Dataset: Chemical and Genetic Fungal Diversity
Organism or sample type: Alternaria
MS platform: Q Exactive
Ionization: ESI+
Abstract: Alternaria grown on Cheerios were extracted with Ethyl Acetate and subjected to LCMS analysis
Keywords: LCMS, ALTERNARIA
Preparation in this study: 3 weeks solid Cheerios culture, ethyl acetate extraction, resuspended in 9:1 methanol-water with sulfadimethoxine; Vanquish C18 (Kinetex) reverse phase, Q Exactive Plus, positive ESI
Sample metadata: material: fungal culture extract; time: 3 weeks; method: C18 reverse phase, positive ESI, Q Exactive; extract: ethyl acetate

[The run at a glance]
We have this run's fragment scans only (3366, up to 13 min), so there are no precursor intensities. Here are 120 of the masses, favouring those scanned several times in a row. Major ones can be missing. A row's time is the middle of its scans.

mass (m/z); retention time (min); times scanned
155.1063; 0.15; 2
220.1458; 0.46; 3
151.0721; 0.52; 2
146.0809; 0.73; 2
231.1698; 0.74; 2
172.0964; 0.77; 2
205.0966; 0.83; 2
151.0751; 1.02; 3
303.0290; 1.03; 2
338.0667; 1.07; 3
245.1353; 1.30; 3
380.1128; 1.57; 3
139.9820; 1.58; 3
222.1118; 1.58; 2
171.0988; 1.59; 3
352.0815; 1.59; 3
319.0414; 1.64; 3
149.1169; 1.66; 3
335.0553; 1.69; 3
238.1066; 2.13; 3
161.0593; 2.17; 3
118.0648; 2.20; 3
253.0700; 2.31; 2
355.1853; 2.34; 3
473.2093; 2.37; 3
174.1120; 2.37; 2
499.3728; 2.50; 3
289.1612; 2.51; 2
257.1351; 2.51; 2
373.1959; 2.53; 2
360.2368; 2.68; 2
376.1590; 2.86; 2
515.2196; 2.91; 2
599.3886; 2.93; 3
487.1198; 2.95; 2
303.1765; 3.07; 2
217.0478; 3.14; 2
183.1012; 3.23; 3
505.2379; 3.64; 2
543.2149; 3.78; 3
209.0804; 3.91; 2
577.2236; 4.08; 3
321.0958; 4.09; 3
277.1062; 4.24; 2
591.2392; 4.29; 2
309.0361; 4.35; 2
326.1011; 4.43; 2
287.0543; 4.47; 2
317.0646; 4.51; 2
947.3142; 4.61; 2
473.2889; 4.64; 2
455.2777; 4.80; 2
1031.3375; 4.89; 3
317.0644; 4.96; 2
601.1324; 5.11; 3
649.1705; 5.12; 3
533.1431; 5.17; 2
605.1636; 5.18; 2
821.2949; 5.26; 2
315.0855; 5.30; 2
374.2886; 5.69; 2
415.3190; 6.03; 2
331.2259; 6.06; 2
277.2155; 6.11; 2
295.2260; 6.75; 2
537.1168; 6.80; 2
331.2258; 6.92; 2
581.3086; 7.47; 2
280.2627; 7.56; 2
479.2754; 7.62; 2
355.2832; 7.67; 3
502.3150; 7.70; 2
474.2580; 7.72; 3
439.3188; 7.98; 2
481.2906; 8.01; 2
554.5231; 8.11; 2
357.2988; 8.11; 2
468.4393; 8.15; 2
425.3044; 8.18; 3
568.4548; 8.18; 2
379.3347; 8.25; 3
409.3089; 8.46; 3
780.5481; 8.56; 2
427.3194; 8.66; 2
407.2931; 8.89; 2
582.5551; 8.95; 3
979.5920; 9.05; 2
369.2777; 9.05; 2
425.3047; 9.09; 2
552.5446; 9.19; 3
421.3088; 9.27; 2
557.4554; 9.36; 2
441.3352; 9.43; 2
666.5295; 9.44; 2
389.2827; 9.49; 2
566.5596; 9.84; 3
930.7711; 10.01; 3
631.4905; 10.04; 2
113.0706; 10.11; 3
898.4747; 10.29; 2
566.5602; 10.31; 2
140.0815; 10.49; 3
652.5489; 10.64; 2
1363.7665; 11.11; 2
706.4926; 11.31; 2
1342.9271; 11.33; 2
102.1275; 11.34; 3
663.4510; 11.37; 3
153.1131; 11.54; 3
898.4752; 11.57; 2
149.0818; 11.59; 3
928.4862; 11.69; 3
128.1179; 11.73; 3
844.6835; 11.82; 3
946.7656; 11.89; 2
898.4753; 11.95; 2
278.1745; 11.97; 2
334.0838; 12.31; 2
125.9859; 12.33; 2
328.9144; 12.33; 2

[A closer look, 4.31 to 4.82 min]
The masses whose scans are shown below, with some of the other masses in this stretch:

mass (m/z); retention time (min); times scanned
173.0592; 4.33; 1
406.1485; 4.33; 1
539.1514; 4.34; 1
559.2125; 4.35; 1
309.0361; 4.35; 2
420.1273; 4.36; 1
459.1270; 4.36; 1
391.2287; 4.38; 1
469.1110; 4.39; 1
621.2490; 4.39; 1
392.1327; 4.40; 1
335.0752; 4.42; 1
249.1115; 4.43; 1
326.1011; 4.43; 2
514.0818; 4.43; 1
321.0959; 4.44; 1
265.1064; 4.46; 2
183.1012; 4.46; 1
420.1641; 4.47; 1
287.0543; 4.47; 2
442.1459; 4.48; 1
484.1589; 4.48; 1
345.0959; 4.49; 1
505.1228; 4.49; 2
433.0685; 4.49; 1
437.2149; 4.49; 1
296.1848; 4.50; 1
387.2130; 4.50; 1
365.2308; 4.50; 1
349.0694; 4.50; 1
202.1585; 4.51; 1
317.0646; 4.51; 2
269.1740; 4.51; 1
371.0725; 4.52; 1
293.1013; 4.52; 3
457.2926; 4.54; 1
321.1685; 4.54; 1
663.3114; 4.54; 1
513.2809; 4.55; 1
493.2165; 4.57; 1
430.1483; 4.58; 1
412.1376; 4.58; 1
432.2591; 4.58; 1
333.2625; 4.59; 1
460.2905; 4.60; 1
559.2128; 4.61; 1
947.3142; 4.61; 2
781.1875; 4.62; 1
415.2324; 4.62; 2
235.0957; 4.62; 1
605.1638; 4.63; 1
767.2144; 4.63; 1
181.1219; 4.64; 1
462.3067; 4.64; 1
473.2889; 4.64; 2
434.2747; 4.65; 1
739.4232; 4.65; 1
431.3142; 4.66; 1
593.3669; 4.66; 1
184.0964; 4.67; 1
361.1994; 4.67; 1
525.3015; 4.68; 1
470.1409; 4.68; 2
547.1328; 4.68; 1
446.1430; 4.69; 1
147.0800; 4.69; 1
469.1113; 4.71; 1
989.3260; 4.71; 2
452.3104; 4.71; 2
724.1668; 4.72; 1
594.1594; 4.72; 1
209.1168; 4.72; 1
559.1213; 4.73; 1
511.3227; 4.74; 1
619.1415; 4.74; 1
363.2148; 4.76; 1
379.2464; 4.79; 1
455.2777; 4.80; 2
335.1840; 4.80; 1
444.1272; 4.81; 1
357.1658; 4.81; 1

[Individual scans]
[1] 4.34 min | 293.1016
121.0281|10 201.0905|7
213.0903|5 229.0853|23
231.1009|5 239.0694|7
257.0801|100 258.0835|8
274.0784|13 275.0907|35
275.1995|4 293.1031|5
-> Tentative: Altenuene (C15H16O6, [M+H]+), COc1cc(O)c2c(c1)C1=CC(O)C(O)CC1(C)OC2=O, or a close isomer.
Annotated peaks:
  293.1031: precursor
  275.0907: C15H15O5+ (H2O lost)
  257.0801: C15H13O4+ (2 H2O lost)
  239.0694: C15H11O3+ (3 H2O lost)
  231.1009: C14H15O3+ (CH2O3 lost)
  229.0853: C14H13O3+ (CH2O2 + H2O lost)
  213.0903: C14H13O2+ (CH4O4 lost)
  201.0905: C13H13O2+ (C2H4O4 lost)

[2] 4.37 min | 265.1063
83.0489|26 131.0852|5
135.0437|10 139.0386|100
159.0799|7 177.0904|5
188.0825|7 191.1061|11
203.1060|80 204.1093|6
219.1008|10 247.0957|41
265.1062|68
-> Composition C14H17O5+; not identified further. (p = 1.00).
Annotated peaks:
  265.1062: precursor
  247.0957: C14H15O4+ (H2O lost)
  219.1008: C13H15O3+ (CH2O2 lost)
  203.1060: C13H15O2+ (CH2O3 lost)
  191.1061: C12H15O2+ (C2H2O3 lost)
  177.0904: C11H13O2+ (C3H4O3 lost)
  159.0799: C11H11O+
  139.0386: C7H7O3+
  135.0437: C8H7O2+
  131.0852: C10H11+
  83.0489: C5H7O+

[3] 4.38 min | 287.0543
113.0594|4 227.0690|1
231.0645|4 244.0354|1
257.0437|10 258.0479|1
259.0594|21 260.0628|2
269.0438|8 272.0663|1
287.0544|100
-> Composition C15H11O6+; not identified further. (p = 1.00).
Annotated peaks:
  287.0544: precursor
  269.0438: C15H9O5+ (H2O lost)
  259.0594: C14H11O5+ (CO lost)
  257.0437: C14H9O5+ (CH2O lost)
  231.0645: C13H11O4+ (C2O2 lost)

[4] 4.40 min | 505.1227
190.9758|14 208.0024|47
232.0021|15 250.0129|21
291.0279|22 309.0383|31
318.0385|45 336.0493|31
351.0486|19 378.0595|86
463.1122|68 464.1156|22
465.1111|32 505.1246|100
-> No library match. Ranked ion formulas (unconfirmed): C18H25N4O11S+, score 0.12. Losses from the precursor: C2H2O to 463.1122.

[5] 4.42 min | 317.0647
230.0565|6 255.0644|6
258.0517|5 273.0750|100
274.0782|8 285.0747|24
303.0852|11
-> Composition C16H13O7+; not identified further. (p = 1.00).
Annotated peaks:
  273.0750: C15H13O5+ (CO2 lost)
  255.0644: C15H11O4+ (CH2O3 lost)

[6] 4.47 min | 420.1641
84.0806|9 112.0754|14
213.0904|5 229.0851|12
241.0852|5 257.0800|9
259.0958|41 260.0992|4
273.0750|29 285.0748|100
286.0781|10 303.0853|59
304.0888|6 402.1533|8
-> C21H26NO8+; most likely C21H25NO8 as [M+H]+. No structure assigned. (p = 0.99).
Structure candidates for C21H25NO8 [M+H]+, most likely first:
  COc1cc(O)c(Oc2cc(C)cc(O)c2C(=O)NC(C(=O)O)C(C)C)c(CO)c1 (in silico), p=0.16
  other, p=0.84
Annotated peaks:
  402.1533: C21H24NO7+ (H2O lost)
  303.0853: C16H15O6+
  285.0748: C16H13O5+
  273.0750: C15H13O5+
  259.0958: C15H15O4+
  257.0800: C15H13O4+
  241.0852: C15H13O3+
  229.0851: C14H13O3+
  213.0904: C14H13O2+
  112.0754: C6H10NO+
  84.0806: C5H10N+

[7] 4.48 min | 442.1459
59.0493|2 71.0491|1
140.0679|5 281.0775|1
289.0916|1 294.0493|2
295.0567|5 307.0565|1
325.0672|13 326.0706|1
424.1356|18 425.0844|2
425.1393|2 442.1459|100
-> Appears at about the same time as scan 6, and together they fit one molecule, C21H25NO8, as [M+H]+ there and [M+Na]+ here. That would make the ion C21H25NNaO8+.
Annotated peaks:
  442.1459: precursor
  424.1356: C21H23NNaO7+ (H2O lost)
  325.0672: C16H14NaO6+
  307.0565: C16H12NaO5+
  295.0567: C15H12NaO5+
  294.0493: C15H11NaO5+•
  289.0916: C12H17O8+
  281.0775: C15H14NaO4+
  140.0679: C5H11NNaO2+
  71.0491: C4H7O+
  59.0493: C3H7O+

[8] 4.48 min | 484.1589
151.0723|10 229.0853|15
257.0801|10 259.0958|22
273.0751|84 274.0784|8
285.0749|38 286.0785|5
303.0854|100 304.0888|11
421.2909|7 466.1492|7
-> Composition C25H26NO9+; not identified further. (p = 0.99).
Annotated peaks:
  466.1492: C25H24NO8+ (H2O lost)
  303.0854: C16H15O6+
  285.0749: C16H13O5+
  273.0751: C15H13O5+
  259.0958: C15H15O4+
  257.0801: C15H13O4+
  229.0853: C14H13O3+

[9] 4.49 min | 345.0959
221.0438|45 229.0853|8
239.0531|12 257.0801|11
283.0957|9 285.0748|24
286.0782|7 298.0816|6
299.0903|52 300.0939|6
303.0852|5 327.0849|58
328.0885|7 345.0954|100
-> Composition C18H17O7+; not identified further. (p = 1.00).
Annotated peaks:
  345.0954: precursor
  327.0849: C18H15O6+ (H2O lost)
  303.0852: C16H15O6+ (C2H2O lost)
  299.0903: C17H15O5+ (CH2O2 lost)
  285.0748: C16H13O5+ (C2H4O2 lost)
  283.0957: C17H15O4+ (CH2O3 lost)
  257.0801: C15H13O4+ (C3H4O3 lost)
  229.0853: C14H13O3+
  221.0438: C11H9O5+

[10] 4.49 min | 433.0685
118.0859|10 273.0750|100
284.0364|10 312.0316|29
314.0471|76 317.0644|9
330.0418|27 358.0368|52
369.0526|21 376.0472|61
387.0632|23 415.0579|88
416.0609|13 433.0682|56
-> Likely iron adduct ion: FeC18H21N2O7+. (p = 0.57)

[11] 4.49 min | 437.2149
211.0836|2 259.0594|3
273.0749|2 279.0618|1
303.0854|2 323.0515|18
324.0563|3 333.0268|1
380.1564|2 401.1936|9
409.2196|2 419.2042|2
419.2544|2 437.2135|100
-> Best ion formula, uncertain: C21H34NaO8+. This scan alone may not settle the call.

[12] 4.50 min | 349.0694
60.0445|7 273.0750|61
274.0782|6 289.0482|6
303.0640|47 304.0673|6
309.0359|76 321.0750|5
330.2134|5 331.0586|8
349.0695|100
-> C20H13O6+; most likely C20H12O6 as [M+H]+. No structure assigned.

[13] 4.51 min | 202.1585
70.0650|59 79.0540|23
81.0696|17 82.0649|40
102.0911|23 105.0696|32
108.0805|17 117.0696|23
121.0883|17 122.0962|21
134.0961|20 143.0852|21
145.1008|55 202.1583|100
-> Composition C14H20N+; not identified further. (p = 0.99).
Annotated peaks:
  202.1583: precursor
  145.1008: C11H13+ (C3H7N lost)
  143.0852: C11H11+ (C3H9N lost)
  134.0961: C9H12N+ (C5H8 lost)
  122.0962: C8H12N+ (C6H8 lost)
  121.0883: C8H11N+•
  117.0696: C9H9+ (C5H11N lost)
  108.0805: C7H10N+ (C7H10 lost)
  105.0696: C8H9+ (C6H11N lost)
  82.0649: C5H8N+
  81.0696: C6H9+
  79.0540: C6H7+
  70.0650: C4H8N+

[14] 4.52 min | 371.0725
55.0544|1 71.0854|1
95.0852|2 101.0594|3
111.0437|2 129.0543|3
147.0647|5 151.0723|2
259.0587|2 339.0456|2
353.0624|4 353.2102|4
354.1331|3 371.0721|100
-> Best ion formula, uncertain: C17H16NaO8+. (p = 0.81).
Annotated peaks:
  371.0721: precursor
  353.0624: C17H14NaO7+ (H2O lost)
  339.0456: C16H12NaO7+ (CH4O lost)
  259.0587: C14H11O5+
  147.0647: C6H11O4+
  129.0543: C6H9O3+
  111.0437: C6H7O2+
  101.0594: C5H9O2+
  95.0852: C7H11+
  71.0854: C5H11+
  55.0544: C4H7+

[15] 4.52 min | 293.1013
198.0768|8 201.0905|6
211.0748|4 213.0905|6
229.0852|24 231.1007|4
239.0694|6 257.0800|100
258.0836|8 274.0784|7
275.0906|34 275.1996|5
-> Level 3: C15H16O6 | [M+H]+ | Altenuene or isomer | COc1cc(O)c2c(c1)C1=CC(O)C(O)CC1(C)OC2=O.
Annotated peaks:
  275.0906: C15H15O5+ (H2O lost)
  257.0800: C15H13O4+ (2 H2O lost)
  239.0694: C15H11O3+ (3 H2O lost)
  231.1007: C14H15O3+ (CH2O3 lost)
  229.0852: C14H13O3+ (CH2O2 + H2O lost)
  213.0905: C14H13O2+ (CH4O4 lost)
  211.0748: C14H11O2+
  201.0905: C13H13O2+ (C2H4O4 lost)

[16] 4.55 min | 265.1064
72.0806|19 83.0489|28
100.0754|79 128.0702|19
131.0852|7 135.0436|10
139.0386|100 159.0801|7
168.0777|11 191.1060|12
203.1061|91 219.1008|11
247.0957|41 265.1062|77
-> C14H17O5+; most likely C14H16O5 as [M+H]+. No structure assigned. (p = 0.95).
Structure candidates for C14H16O5 [M+H]+, most likely first:
  Infectopyrone, COc1cc(C(C)=CC(C)=CC(=O)O)oc(=O)c1C, p=0.24
  COc1cc(C(C)C2OC(=O)C=C2C)oc(=O)c1C, p=0.09
  other, p=0.67
Annotated peaks:
  265.1062: precursor
  247.0957: C14H15O4+ (H2O lost)
  219.1008: C13H15O3+ (CH2O2 lost)
  203.1061: C13H15O2+ (CH2O3 lost)
  191.1060: C12H15O2+ (C2H2O3 lost)
  168.0777: C9H12O3+•
  159.0801: C11H11O+
  139.0386: C7H7O3+
  135.0436: C8H7O2+
  131.0852: C10H11+
  83.0489: C5H7O+

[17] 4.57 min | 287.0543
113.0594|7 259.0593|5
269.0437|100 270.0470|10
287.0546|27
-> Composition C15H11O6+; not identified further. (p = 0.99).
Annotated peaks:
  287.0546: precursor
  269.0437: C15H9O5+ (H2O lost)
  259.0593: C14H11O5+ (CO lost)

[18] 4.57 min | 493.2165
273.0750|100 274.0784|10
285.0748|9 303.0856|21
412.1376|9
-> C24H33N2O9+; most likely C24H29NO9 as [M+NH4]+. No structure assigned. (p = 0.90).
Annotated peaks:
  412.1376: C22H22NO7+
  303.0856: C16H15O6+
  285.0748: C16H13O5+
  273.0750: C15H13O5+

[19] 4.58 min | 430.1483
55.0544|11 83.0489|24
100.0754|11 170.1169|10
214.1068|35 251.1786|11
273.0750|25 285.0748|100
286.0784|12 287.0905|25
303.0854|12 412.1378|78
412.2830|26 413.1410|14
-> C22H24NO8+; most likely C22H23NO8 as [M+H]+. No structure assigned. (p = 0.85).
Annotated peaks:
  412.1378: C22H22NO7+ (H2O lost)
  303.0854: C16H15O6+
  287.0905: C16H15O5+
  285.0748: C16H13O5+
  273.0750: C15H13O5+
  251.1786: C19H23+
  214.1068: C10H16NO4+
  170.1169: C9H16NO2+
  100.0754: C5H10NO+
  83.0489: C5H7O+
  55.0544: C4H7+

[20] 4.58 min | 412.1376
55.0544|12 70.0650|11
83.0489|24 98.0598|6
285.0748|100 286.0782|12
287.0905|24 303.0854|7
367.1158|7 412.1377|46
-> Appears at about the same time as scan 19, and the two masses fit one molecule, C22H23NO8, as [M+H]+ there and [M+H-H2O]+ here. The ion is then C22H22NO7+.
Annotated peaks:
  412.1377: precursor
  367.1158: C21H19O6+ (CH3NO lost)
  303.0854: C16H15O6+
  287.0905: C16H15O5+
  285.0748: C16H13O5+
  98.0598: C5H8NO+
  83.0489: C5H7O+
  70.0650: C4H8N+
  55.0544: C4H7+

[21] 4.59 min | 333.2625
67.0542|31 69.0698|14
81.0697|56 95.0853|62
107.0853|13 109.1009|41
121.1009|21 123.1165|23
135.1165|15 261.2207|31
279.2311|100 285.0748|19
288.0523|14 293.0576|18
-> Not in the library, but it fragments like 13,14-dihydro Prostaglandin F1-alpha (CCCCCC(O)CCC1C(O)CC(O)C1CCCCCCC(=O)O) offset by -26.0157 = -C2H2. So [M+H]+ of C18H36O5. The formula is firmer than the structure.
Annotated peaks:
  279.2311: C18H31O2+ (3 H2O lost)
  261.2207: C18H29O+
  135.1165: C10H15+
  123.1165: C9H15+
  121.1009: C9H13+
  109.1009: C8H13+
  107.0853: C8H11+
  95.0853: C7H11+
  81.0697: C6H9+
  69.0698: C5H9+
  67.0542: C5H7+

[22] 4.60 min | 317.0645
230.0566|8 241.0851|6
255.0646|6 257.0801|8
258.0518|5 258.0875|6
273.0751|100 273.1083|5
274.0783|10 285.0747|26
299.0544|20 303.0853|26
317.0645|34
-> Composition C16H13O7+; not identified further. (p = 1.00).
Annotated peaks:
  317.0645: precursor
  299.0544: C16H11O6+ (H2O lost)
  273.0751: C15H13O5+ (CO2 lost)
  255.0646: C15H11O4+ (CH2O3 lost)

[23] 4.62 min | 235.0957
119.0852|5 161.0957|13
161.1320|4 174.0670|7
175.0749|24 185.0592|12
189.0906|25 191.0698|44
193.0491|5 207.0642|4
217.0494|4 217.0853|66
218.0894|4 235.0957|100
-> C13H15O4+; most likely C13H14O4 as [M+H]+. No structure assigned. (p = 0.83).
Annotated peaks:
  235.0957: precursor
  217.0853: C13H13O3+ (H2O lost)
  207.0642: C11H11O4+ (C2H4 lost)
  193.0491: C10H9O4+ (C3H6 lost)
  191.0698: C11H11O3+ (C2H4O lost)
  189.0906: C12H13O2+ (CH2O2 lost)
  185.0592: C12H9O2+
  175.0749: C11H11O2+ (C2H4O2 lost)
  174.0670: C11H10O2+•
  161.0957: C11H13O+ (C2H2O3 lost)
  119.0852: C9H11+

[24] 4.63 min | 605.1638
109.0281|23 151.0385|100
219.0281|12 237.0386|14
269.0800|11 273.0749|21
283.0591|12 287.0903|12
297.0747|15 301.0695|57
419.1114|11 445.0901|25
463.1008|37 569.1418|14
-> C32H29O12+; most likely C32H28O12 as [M+H]+. No structure assigned. (p = 0.78).
Annotated peaks:
  569.1418: C32H25O10+ (2 H2O lost)
  463.1008: C25H19O9+
  445.0901: C25H17O8+
  419.1114: C24H19O7+
  301.0695: C16H13O6+
  297.0747: C17H13O5+
  287.0903: C16H15O5+
  283.0591: C16H11O5+
  273.0749: C15H13O5+
  269.0800: C16H13O4+
  237.0386: C11H9O6+
  219.0281: C11H7O5+
  151.0385: C8H7O3+
  109.0281: C6H5O2+

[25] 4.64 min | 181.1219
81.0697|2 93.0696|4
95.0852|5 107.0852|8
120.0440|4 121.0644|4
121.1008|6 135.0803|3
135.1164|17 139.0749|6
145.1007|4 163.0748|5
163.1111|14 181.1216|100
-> Level 3: C11H16O2 | [M+H]+ | Dihydroactinidiolide or isomer | CC1(C)CCCC2(C)OC(=O)C=C12.
Annotated peaks:
  181.1216: precursor
  163.1111: C11H15O+ (H2O lost)
  145.1007: C11H13+ (2 H2O lost)
  139.0749: C8H11O2+ (C3H6 lost)
  135.1164: C10H15+ (CH2O2 lost)
  121.1008: C9H13+ (C2H4O2 lost)
  121.0644: C8H9O+ (C3H8O lost)
  107.0852: C8H11+ (C3H6O2 lost)
  95.0852: C7H11+ (C4H6O2 lost)
  93.0696: C7H9+ (C4H8O2 lost)
  81.0697: C6H9+

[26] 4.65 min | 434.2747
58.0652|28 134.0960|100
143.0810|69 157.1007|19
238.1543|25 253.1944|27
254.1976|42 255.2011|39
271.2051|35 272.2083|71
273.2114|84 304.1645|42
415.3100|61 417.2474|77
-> C22H36N5O4+; most likely C22H32N4O4 as [M+NH4]+. No structure assigned. (p = 0.98). Likely class: Carboxylic acids and derivatives.
Annotated peaks:
  417.2474: C22H33N4O4+ (NH3 lost)
  304.1645: C16H22N3O3+
  272.2083: C12H26N5O2+
  271.2051: C19H27O+
  254.1976: C12H24N5O+
  253.1944: C19H25+
  238.1543: C12H20N3O2+
  157.1007: C12H13+
  143.0810: C6H11N2O2+
  134.0960: C9H12N+
  58.0652: C3H8N+

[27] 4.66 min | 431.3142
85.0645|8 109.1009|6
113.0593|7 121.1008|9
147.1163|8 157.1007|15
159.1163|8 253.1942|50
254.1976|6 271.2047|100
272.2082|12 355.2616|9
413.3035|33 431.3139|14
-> Composition C27H43O4+; not identified further. (p = 1.00). Likely class: Steroids and steroid derivatives.
Annotated peaks:
  431.3139: precursor
  413.3035: C27H41O3+ (H2O lost)
  355.2616: C24H35O2+ (C3H8O2 lost)
  271.2047: C19H27O+
  253.1942: C19H25+
  159.1163: C12H15+
  157.1007: C12H13+
  147.1163: C11H15+
  121.1008: C9H13+
  113.0593: C6H9O2+
  109.1009: C8H13+
  85.0645: C5H9O+

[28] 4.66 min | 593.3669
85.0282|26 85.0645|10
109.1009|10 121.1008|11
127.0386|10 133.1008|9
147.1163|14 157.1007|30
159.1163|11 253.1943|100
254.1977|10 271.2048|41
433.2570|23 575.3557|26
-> Composition C33H53O9+; not identified further. (p = 1.00). Likely class: Steroids and steroid derivatives.
Annotated peaks:
  575.3557: C33H51O8+ (H2O lost)
  433.2570: C25H37O6+
  271.2048: C19H27O+
  253.1943: C19H25+
  159.1163: C12H15+
  157.1007: C12H13+
  147.1163: C11H15+
  133.1008: C10H13+
  127.0386: C6H7O3+
  121.1008: C9H13+
  109.1009: C8H13+
  85.0645: C5H9O+
  85.0282: C4H5O2+

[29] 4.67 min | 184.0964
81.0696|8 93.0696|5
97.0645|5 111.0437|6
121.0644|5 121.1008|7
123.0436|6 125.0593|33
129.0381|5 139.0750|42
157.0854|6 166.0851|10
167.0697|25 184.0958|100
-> C9H14NO3+; most likely C9H13NO3 as [M+H]+. No structure assigned. (p = 0.92).
Structure candidates for C9H13NO3 [M+H]+, most likely first:
  3-Aipta, CC(=O)C1=C(O)C(C(C)C)NC1=O, p=0.20
  other, p=0.80
Annotated peaks:
  184.0958: precursor
  167.0697: C9H11O3+ (NH3 lost)
  166.0851: C9H12NO2+ (H2O lost)
  157.0854: C8H13O3+ (HCN lost)
  139.0750: C8H11O2+ (CH3NO lost)
  125.0593: C7H9O2+ (C2H5NO lost)
  123.0436: C7H7O2+ (C2H7NO lost)
  121.0644: C8H9O+ (CH5NO2 lost)
  111.0437: C6H7O2+ (C3H7NO lost)
  97.0645: C6H9O+ (C3H5NO2 lost)
  93.0696: C7H9+ (C2H5NO3 lost)
  81.0696: C6H9+

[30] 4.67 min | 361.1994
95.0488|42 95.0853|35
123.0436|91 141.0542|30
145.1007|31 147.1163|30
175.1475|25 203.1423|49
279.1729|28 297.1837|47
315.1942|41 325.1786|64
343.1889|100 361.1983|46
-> Composition C21H29O5+; not identified further. (p = 1.00). Likely class: Prenol lipids.
Annotated peaks:
  361.1983: precursor
  343.1889: C21H27O4+ (H2O lost)
  325.1786: C21H25O3+ (2 H2O lost)
  315.1942: C20H27O3+ (CH2O2 lost)
  297.1837: C20H25O2+ (CH2O2 + H2O lost)
  279.1729: C20H23O+
  203.1423: C14H19O+
  175.1475: C13H19+
  147.1163: C11H15+
  145.1007: C11H13+
  141.0542: C7H9O3+
  123.0436: C7H7O2+
  95.0853: C7H11+
  95.0488: C6H7O+

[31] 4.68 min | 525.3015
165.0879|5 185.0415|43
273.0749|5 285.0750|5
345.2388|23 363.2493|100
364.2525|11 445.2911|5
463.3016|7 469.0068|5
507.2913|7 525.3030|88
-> C26H46NaO9+; most likely C26H46O9 as [M+Na]+. No structure assigned. (p = 0.97). Likely class: Prenol lipids.
Annotated peaks:
  525.3030: precursor
  507.2913: C26H44NaO8+ (H2O lost)
  463.3016: C25H44NaO6+ (CH2O3 lost)
  445.2911: C25H42NaO5+ (CH4O4 lost)
  363.2493: C20H36NaO4+
  345.2388: C20H34NaO3+
  185.0415: C6H10NaO5+
  165.0879: C8H14NaO2+

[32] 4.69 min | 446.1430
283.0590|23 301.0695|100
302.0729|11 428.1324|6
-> Best ion formula, uncertain: C22H24NO9+. (p = 0.78).
Annotated peaks:
  428.1324: C22H22NO8+ (H2O lost)
  301.0695: C16H13O6+
  283.0590: C16H11O5+

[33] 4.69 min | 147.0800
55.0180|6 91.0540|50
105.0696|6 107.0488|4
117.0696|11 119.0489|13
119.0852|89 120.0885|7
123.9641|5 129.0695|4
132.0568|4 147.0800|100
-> Composition C10H11O+; not identified further. (p = 1.00).
Annotated peaks:
  147.0800: precursor
  129.0695: C10H9+ (H2O lost)
  119.0852: C9H11+ (CO lost)
  119.0489: C8H7O+ (C2H4 lost)
  117.0696: C9H9+ (CH2O lost)
  107.0488: C7H7O+ (C3H4 lost)
  105.0696: C8H9+ (C2H2O lost)
  91.0540: C7H7+ (C3H4O lost)
  55.0180: C3H3O+ (C7H8 lost)

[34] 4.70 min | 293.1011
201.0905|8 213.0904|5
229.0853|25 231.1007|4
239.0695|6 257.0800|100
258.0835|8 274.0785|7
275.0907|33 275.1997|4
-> C15H16O6, [M+H]+: Altenuene or an isomer (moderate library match). COc1cc(O)c2c(c1)C1=CC(O)C(O)CC1(C)OC2=O. Belongs to Organoheterocyclic compounds > Benzopyrans.
Annotated peaks:
  275.0907: C15H15O5+ (H2O lost)
  257.0800: C15H13O4+ (2 H2O lost)
  239.0695: C15H11O3+ (3 H2O lost)
  231.1007: C14H15O3+ (CH2O3 lost)
  229.0853: C14H13O3+ (CH2O2 + H2O lost)
  213.0904: C14H13O2+ (CH4O4 lost)
  201.0905: C13H13O2+ (C2H4O4 lost)

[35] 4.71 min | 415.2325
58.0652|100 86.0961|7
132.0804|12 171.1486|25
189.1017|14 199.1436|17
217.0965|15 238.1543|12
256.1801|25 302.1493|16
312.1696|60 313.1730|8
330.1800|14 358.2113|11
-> [M+H]+ of Tentoxin (C22H30N4O4); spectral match. CC(C)CC1NC(=O)C(C)N(C)C(=O)CNC(=O)C(=Cc2ccccc2)N(C)C1=O Stereochemistry is not determined. Class: Carboxylic acids and derivatives.
Annotated peaks:
  358.2113: C20H28N3O3+ (C2H3NO lost)
  330.1800: C18H24N3O3+ (C4H7NO lost)
  312.1696: C18H22N3O2+
  302.1493: C16H20N3O3+
  256.1801: C16H22N3+
  238.1543: C12H20N3O2+
  217.0965: C12H13N2O2+
  199.1436: C10H19N2O2+
  189.1017: C11H13N2O+
  171.1486: C9H19N2O+
  132.0804: C9H10N+
  86.0961: C5H12N+
  58.0652: C3H8N+

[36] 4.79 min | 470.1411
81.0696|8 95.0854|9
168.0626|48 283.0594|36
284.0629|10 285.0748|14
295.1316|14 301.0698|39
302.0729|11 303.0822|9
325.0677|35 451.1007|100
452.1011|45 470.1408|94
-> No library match. No formula scored well. By mass alone: 95.0854 C7H11+, 81.0696 C6H9+.

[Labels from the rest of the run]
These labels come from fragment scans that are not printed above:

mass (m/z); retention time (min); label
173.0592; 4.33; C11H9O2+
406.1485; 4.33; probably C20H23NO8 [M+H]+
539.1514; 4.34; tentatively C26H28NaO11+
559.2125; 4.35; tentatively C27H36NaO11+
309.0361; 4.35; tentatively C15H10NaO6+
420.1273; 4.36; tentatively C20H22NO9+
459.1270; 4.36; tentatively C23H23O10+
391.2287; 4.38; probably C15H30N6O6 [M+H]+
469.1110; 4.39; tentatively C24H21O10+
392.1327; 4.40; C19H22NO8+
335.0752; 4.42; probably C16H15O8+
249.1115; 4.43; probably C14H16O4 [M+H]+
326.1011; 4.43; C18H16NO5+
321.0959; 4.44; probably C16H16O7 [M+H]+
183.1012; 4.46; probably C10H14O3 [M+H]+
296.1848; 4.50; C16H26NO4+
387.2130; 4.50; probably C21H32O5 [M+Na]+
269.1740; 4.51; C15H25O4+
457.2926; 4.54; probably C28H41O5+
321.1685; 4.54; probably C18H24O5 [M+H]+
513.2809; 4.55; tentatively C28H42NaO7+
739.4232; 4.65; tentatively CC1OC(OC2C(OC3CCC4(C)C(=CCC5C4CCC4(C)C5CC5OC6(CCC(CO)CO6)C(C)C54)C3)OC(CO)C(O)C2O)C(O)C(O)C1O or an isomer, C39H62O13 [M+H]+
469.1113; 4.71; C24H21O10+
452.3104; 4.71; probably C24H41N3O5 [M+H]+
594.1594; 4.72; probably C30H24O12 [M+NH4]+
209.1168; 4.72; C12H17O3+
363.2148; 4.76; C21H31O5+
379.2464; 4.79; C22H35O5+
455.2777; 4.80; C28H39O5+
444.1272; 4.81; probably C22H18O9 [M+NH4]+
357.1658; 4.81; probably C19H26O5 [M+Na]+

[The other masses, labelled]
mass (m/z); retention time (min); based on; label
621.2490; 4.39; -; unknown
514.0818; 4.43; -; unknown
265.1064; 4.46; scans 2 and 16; probably C14H16O5 [M+H]+
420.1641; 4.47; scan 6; probably C21H25NO8 [M+H]+
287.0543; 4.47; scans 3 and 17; C15H11O6+
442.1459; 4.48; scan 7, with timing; probably [M+Na]+ of the molecule that gives 420.1641 (C21H25NO8)
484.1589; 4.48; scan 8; C25H26NO9+
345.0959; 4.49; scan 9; C18H17O7+
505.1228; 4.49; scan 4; unknown
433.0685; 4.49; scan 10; probably an iron adduct ion
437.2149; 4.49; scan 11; tentatively C21H34NaO8+
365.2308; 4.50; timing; probably [M+H]+ of the molecule that gives 387.2130 (C21H32O5)
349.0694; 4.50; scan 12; probably C20H12O6 [M+H]+
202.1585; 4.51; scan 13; C14H20N+
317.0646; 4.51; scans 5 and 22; C16H13O7+
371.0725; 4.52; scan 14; tentatively C17H16NaO8+
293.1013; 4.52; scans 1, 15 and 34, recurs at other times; tentatively Altenuene or an isomer, C15H16O6 [M+H]+ (perhaps background, or a peak's tail)
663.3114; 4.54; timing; probably [2M+Na]+ of the molecule that gives 321.1685 (C18H24O5)
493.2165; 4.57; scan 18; probably C24H29NO9 [M+NH4]+
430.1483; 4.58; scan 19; probably C22H23NO8 [M+H]+
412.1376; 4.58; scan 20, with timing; probably [M+H-H2O]+ of the molecule that gives 430.1483 (C22H23NO8)
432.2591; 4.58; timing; probably [M+NH4]+ of the molecule that gives 415.2324 (putatively Tentoxin or an isomer)
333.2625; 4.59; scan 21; probably C18H36O5 [M+H]+
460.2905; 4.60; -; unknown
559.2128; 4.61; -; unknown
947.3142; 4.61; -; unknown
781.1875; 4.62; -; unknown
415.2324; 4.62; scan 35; putatively Tentoxin or an isomer, C22H30N4O4 [M+H]+
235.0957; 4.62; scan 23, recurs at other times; probably C13H14O4 [M+H]+ (perhaps background, or a peak's tail)
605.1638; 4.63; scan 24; probably C32H28O12 [M+H]+
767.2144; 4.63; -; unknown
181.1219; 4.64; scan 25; tentatively Dihydroactinidiolide or an isomer, C11H16O2 [M+H]+
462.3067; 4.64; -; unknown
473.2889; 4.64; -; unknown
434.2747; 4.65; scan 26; probably C22H32N4O4 [M+NH4]+
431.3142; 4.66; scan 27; C27H43O4+
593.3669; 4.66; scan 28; C33H53O9+
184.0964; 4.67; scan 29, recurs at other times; probably C9H13NO3 [M+H]+ (perhaps background, or a peak's tail)
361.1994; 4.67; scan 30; C21H29O5+
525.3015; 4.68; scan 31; probably C26H46O9 [M+Na]+
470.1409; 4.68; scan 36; unknown
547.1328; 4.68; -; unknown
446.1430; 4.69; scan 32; tentatively C22H24NO9+
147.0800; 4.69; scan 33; C10H11O+
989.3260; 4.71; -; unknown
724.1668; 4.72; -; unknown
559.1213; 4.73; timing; probably [M+H-H2O]+ of the molecule that gives 594.1594 (C30H24O12)
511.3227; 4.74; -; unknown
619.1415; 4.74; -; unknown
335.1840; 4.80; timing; probably [M+H]+ of the molecule that gives 357.1658 (C19H26O5)

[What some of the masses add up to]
- At 4.47 min, 2 masses probably come from one molecule, C21H25NO8: 420.1641 [M+H]+ and 442.1459 [M+Na]+.
- At 4.50 min, 2 masses probably come from one molecule, C21H32O5: 387.2130 [M+Na]+ and 365.2308 [M+H]+.
- At 4.54 min, 2 masses probably come from one molecule, C18H24O5: 321.1685 [M+H]+ and 663.3114 [2M+Na]+.
- At 4.58 min, 2 masses probably come from one molecule, C22H23NO8: 430.1483 [M+H]+ and 412.1376 [M+H-H2O]+.
- At 4.62 min, 2 masses probably come from one molecule, putatively Tentoxin or an isomer (C22H30N4O4): 415.2324 [M+H]+ and 432.2591 [M+NH4]+.
- At 4.72 min, 2 masses probably come from one molecule, C30H24O12: 594.1594 [M+NH4]+ and 559.1213 [M+H-H2O]+.
- At 4.81 min, 2 masses probably come from one molecule, C19H26O5: 357.1658 [M+Na]+ and 335.1840 [M+H]+.